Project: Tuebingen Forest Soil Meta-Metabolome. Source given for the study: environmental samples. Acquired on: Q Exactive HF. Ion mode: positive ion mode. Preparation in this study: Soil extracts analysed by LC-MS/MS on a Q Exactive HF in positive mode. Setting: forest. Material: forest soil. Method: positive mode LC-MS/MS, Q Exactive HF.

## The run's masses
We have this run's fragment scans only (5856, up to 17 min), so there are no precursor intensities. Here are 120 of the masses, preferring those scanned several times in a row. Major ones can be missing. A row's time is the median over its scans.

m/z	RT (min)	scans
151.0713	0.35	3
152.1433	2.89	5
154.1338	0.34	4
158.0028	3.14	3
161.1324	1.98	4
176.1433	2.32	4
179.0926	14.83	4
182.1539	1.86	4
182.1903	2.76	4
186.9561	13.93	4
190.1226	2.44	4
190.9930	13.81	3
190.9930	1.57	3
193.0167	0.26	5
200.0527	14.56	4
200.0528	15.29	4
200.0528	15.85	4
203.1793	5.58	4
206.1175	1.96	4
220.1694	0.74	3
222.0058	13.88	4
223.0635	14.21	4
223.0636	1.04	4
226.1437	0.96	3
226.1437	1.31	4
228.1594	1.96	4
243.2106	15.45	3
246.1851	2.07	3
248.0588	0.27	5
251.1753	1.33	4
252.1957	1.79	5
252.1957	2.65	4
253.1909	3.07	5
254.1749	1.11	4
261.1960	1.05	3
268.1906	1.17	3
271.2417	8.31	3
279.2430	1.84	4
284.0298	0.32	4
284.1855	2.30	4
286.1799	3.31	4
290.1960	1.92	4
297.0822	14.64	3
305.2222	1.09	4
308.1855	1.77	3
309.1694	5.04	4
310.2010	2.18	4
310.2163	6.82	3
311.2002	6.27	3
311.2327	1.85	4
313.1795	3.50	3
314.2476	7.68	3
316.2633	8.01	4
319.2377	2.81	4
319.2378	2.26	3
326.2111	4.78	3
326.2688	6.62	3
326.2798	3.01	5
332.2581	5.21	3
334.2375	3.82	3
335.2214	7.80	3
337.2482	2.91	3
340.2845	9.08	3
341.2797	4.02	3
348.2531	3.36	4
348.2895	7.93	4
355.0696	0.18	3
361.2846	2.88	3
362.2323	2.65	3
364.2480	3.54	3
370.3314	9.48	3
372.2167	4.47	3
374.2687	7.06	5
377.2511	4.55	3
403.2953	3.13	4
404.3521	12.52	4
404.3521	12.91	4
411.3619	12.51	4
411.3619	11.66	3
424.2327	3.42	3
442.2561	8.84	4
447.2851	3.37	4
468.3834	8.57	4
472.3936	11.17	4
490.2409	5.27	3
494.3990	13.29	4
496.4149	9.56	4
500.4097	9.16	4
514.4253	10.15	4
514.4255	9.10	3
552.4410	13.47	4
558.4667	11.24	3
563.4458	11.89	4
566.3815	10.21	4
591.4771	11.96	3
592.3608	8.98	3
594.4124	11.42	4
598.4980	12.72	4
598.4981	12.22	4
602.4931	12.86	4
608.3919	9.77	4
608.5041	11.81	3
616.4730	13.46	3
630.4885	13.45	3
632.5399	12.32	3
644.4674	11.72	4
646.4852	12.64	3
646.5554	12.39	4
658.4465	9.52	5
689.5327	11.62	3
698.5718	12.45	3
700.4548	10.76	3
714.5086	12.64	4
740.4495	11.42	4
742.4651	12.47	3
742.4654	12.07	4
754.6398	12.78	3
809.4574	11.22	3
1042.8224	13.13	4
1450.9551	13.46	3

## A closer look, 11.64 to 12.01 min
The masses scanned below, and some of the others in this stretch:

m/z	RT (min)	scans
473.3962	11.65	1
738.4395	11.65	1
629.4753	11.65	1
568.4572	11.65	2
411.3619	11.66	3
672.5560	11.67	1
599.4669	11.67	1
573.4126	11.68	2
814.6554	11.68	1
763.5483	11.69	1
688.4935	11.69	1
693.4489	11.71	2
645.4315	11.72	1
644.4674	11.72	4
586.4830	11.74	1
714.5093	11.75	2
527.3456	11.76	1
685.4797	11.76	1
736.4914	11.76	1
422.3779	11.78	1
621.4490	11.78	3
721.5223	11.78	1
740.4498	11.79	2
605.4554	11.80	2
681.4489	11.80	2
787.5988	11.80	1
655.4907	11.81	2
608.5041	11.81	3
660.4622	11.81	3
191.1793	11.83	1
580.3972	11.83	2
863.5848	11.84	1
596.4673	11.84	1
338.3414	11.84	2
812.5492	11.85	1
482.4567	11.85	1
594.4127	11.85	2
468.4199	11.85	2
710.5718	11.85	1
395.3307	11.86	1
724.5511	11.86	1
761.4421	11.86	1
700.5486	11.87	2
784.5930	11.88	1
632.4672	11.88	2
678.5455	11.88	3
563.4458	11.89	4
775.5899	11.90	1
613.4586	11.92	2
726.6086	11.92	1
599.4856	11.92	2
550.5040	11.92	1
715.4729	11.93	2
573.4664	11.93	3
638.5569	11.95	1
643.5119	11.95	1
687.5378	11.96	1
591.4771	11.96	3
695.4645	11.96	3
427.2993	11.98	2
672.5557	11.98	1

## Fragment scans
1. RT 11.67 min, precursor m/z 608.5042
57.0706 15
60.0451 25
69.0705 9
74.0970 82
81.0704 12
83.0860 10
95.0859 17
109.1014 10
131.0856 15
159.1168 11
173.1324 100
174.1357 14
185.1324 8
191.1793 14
Composition C40H66NO3+; not identified further.

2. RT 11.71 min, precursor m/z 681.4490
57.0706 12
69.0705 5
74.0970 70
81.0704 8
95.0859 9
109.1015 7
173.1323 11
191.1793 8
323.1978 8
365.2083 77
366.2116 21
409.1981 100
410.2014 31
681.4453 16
Fragments with one fitting formula: 109.1015 C8H13+, 95.0859 C7H11+.

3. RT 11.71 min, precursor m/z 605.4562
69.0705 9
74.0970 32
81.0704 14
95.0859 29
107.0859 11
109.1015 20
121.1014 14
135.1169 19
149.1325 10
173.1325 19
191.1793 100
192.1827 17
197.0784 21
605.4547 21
Composition C40H61O4+; not identified further.

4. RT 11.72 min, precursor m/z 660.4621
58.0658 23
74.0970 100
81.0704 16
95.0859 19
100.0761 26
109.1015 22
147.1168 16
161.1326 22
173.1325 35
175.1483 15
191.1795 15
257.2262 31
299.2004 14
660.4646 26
Fragments with one fitting formula: 109.1015 C8H13+, 100.0761 C5H10NO+, 95.0859 C7H11+, 81.0704 C6H9+.

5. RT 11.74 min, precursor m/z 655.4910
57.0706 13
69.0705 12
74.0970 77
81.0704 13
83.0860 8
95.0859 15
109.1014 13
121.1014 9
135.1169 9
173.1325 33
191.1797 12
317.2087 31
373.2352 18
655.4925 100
Tentative composition C39H68NaO6+. The call may need more than this one scan.

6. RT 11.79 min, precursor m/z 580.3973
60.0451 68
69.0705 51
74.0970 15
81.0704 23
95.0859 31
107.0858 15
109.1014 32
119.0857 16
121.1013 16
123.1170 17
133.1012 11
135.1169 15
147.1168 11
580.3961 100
Fragments with one fitting formula: 119.0857 C9H11+, 109.1014 C8H13+, 107.0858 C8H11+, 95.0859 C7H11+, 81.0704 C6H9+.

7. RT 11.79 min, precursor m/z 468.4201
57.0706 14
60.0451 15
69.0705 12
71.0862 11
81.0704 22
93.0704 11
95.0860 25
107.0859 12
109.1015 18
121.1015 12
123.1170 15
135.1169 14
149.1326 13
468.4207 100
Fragments with one fitting formula: 109.1015 C8H13+, 107.0859 C8H11+, 95.0860 C7H11+, 93.0704 C7H9+.

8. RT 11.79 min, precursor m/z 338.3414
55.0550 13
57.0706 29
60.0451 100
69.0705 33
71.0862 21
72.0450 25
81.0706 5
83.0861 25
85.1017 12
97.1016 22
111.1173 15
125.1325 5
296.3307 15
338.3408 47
Likely formula C22H43NO ([M+H]+, ion C22H44NO+).
Candidates for C22H43NO [M+H]+, with the chance of each: N-[(E,7R,11R)-3,7,11,15-tetramethylhexadec-2-enyl]acetamide, CC(=O)NCC=C(C)CCCC(C)CCCC(C)CCCC(C)C (0.28); CCCCCCCCC=CCCCCCCCCCCNC(C)=O (in silico) (0.08); other (0.64)

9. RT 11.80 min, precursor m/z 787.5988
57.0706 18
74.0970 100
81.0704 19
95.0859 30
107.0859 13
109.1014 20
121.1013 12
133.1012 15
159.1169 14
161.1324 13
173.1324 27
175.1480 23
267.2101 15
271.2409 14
Fragments with one fitting formula: 109.1014 C8H13+, 107.0859 C8H11+, 95.0859 C7H11+, 81.0704 C6H9+.

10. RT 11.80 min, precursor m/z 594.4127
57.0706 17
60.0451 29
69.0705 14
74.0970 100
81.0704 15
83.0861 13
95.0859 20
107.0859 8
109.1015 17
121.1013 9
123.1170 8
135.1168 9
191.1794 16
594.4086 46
Fragments with one fitting formula: 109.1015 C8H13+, 107.0859 C8H11+, 95.0859 C7H11+, 83.0861 C6H11+, 81.0704 C6H9+.

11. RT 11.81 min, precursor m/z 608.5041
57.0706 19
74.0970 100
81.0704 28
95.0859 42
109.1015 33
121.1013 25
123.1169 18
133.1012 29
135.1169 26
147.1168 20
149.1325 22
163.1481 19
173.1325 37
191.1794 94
Peaks explained: 191.1794 C14H23+, 95.0859 C7H11+. Composition C40H66NO3+; not identified further.

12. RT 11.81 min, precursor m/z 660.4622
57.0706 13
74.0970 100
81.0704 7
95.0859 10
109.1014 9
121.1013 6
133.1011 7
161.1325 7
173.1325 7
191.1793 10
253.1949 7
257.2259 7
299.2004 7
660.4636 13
Fragments with one fitting formula: 109.1014 C8H13+, 95.0859 C7H11+, 81.0704 C6H9+.

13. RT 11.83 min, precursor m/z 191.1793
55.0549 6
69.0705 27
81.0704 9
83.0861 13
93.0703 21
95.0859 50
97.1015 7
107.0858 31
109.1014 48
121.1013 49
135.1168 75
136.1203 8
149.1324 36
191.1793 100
Fragment formulas: 109.1014 C8H13+, 107.0858 C8H11+, 95.0859 C7H11+, 69.0705 C5H9+. Composition C14H23+; not identified further.

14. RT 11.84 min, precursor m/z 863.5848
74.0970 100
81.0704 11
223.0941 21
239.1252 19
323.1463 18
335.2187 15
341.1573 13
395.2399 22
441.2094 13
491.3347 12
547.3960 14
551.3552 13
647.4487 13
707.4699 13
Fragments with one fitting formula: 81.0704 C6H9+.

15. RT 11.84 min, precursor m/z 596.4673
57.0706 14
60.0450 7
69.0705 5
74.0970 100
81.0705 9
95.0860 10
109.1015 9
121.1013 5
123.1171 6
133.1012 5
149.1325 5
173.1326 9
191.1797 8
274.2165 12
Tentative composition C38H62NO4+.

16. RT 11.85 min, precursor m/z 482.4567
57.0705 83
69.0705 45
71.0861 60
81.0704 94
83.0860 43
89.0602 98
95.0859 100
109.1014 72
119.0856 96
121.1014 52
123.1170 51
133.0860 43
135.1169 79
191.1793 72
Fragments with one fitting formula: 119.0856 C9H11+, 109.1014 C8H13+, 95.0859 C7H11+, 89.0602 C4H9O2+, 81.0704 C6H9+.

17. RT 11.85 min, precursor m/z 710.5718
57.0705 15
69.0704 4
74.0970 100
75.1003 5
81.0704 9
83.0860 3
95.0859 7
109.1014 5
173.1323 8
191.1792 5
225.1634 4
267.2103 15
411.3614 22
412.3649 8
Formula candidates: C45H76NO5+ 0.76. Fragments with one fitting formula: 95.0859 C7H11+, 81.0704 C6H9+, 74.0970 C4H12N+.

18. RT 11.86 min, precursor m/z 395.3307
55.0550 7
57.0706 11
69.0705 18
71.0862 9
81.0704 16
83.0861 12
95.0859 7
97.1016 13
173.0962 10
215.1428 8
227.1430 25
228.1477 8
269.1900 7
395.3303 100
Tentative composition C28H43O+. Likely class: Steroids and steroid derivatives.

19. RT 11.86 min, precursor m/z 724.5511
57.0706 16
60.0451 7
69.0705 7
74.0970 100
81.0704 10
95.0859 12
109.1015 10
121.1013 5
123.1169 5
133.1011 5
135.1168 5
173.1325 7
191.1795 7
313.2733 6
Fragments with one fitting formula: 109.1015 C8H13+, 95.0859 C7H11+.

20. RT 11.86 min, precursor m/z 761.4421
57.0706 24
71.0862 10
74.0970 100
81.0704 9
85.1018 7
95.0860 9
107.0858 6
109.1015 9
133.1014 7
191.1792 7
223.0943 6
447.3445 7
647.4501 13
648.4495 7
Fragments with one fitting formula: 109.1015 C8H13+, 107.0858 C8H11+, 95.0860 C7H11+, 81.0704 C6H9+.

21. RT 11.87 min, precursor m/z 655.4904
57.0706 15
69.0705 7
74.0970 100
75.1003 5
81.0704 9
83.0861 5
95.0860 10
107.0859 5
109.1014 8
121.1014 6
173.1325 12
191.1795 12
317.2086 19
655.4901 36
Tentative composition C39H68NaO6+. The call may need more than this one scan. Some main peaks are unassigned, so the spectrum may be mixed.

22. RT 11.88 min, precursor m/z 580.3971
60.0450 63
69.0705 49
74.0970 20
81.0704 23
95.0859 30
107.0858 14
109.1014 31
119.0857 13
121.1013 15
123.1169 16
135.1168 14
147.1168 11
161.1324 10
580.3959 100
Fragments with one fitting formula: 109.1014 C8H13+, 107.0858 C8H11+, 95.0859 C7H11+, 81.0704 C6H9+, 74.0970 C4H12N+.

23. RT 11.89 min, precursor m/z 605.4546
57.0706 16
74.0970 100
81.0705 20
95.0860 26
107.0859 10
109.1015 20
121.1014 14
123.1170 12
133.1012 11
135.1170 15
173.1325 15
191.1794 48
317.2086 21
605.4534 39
Composition C40H61O4+; not identified further.

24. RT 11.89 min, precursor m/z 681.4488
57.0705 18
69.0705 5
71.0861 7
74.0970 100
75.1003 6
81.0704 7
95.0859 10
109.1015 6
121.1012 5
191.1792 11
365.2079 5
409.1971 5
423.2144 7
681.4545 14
Fragments with one fitting formula: 109.1015 C8H13+, 95.0859 C7H11+, 81.0704 C6H9+, 74.0970 C4H12N+.

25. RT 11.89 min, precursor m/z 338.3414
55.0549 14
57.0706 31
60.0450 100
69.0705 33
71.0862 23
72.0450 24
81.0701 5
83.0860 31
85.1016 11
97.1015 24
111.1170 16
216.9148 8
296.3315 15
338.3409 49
Likely formula C22H43NO ([M+H]+, ion C22H44NO+).
Candidates for C22H43NO [M+H]+, with the chance of each: N-[(E,7R,11R)-3,7,11,15-tetramethylhexadec-2-enyl]acetamide, CC(=O)NCC=C(C)CCCC(C)CCCC(C)CCCC(C)C (0.28); CCCCCCCCC=CCCCCCCCCCCNC(C)=O (in silico) (0.08); other (0.64)

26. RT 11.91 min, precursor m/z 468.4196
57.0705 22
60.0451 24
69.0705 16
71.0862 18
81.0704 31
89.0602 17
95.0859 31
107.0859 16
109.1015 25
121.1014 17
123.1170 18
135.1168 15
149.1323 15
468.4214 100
Fragments with one fitting formula: 109.1015 C8H13+, 107.0859 C8H11+, 95.0859 C7H11+, 89.0602 C4H9O2+, 81.0704 C6H9+.

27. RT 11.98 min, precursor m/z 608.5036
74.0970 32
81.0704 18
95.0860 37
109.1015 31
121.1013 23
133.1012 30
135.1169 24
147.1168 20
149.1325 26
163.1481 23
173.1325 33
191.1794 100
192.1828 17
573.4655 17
Assigned product ions: 573.4655 C40H61O2+, 191.1794 C14H23+, 163.1481 C12H19+, 109.1015 C8H13+, 95.0860 C7H11+, 81.0704 C6H9+. Composition C40H66NO3+; not identified further.

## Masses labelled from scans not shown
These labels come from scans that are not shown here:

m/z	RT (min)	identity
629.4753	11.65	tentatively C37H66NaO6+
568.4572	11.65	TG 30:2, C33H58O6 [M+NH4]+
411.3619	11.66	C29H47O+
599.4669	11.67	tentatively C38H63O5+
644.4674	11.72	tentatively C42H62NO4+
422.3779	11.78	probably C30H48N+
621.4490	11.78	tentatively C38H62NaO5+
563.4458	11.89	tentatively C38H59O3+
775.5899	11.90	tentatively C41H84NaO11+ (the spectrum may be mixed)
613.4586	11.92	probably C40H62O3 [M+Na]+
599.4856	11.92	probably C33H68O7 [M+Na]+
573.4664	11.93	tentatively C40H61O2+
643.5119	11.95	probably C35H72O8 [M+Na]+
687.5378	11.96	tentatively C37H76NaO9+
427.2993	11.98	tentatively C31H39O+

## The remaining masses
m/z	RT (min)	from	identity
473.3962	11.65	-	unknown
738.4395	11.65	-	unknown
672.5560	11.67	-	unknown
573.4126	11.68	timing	probably [M+Na]+ of the molecule that gives 568.4572 (TG 30:2)
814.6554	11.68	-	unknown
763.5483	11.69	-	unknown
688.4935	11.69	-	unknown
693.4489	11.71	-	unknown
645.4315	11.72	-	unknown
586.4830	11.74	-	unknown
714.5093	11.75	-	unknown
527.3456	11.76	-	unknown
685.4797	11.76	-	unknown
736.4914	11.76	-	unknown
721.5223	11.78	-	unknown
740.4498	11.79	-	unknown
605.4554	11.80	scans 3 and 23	C40H61O4+
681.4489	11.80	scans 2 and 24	unknown
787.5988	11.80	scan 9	unknown
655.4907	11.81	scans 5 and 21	tentatively C39H68NaO6+
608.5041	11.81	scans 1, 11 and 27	C40H66NO3+
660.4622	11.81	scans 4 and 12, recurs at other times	unknown (perhaps background, or a peak's tail)
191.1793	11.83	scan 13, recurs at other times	C14H23+ (perhaps background, or a peak's tail)
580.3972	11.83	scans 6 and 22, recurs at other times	unknown (perhaps background, or a peak's tail)
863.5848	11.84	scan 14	unknown
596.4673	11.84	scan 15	tentatively C38H62NO4+
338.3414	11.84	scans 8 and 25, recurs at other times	probably C22H43NO [M+H]+ (perhaps background, or a peak's tail)
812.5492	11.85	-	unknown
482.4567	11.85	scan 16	unknown
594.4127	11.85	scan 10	unknown
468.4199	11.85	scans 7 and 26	unknown
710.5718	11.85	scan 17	unknown
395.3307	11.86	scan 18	tentatively C28H43O+
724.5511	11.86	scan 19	unknown
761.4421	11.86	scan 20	unknown
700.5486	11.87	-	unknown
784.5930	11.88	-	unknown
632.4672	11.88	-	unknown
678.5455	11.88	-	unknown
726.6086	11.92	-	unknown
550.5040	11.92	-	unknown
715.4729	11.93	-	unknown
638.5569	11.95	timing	probably [M+NH4]+ of the molecule that gives 643.5119 (C35H72O8)
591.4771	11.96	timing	probably [M+H]+ of the molecule that gives 613.4586 (C40H62O3)
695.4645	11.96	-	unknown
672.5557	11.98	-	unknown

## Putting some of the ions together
- At 11.65 min, 2 masses probably come from one molecule, TG 30:2 (C33H58O6): 568.4572 [M+NH4]+ and 573.4126 [M+Na]+.
- At 11.92 min, 2 masses probably come from one molecule, C40H62O3: 613.4586 [M+Na]+ and 591.4771 [M+H]+.
- At 11.95 min, 2 masses probably come from one molecule, C35H72O8: 643.5119 [M+Na]+ and 638.5569 [M+NH4]+.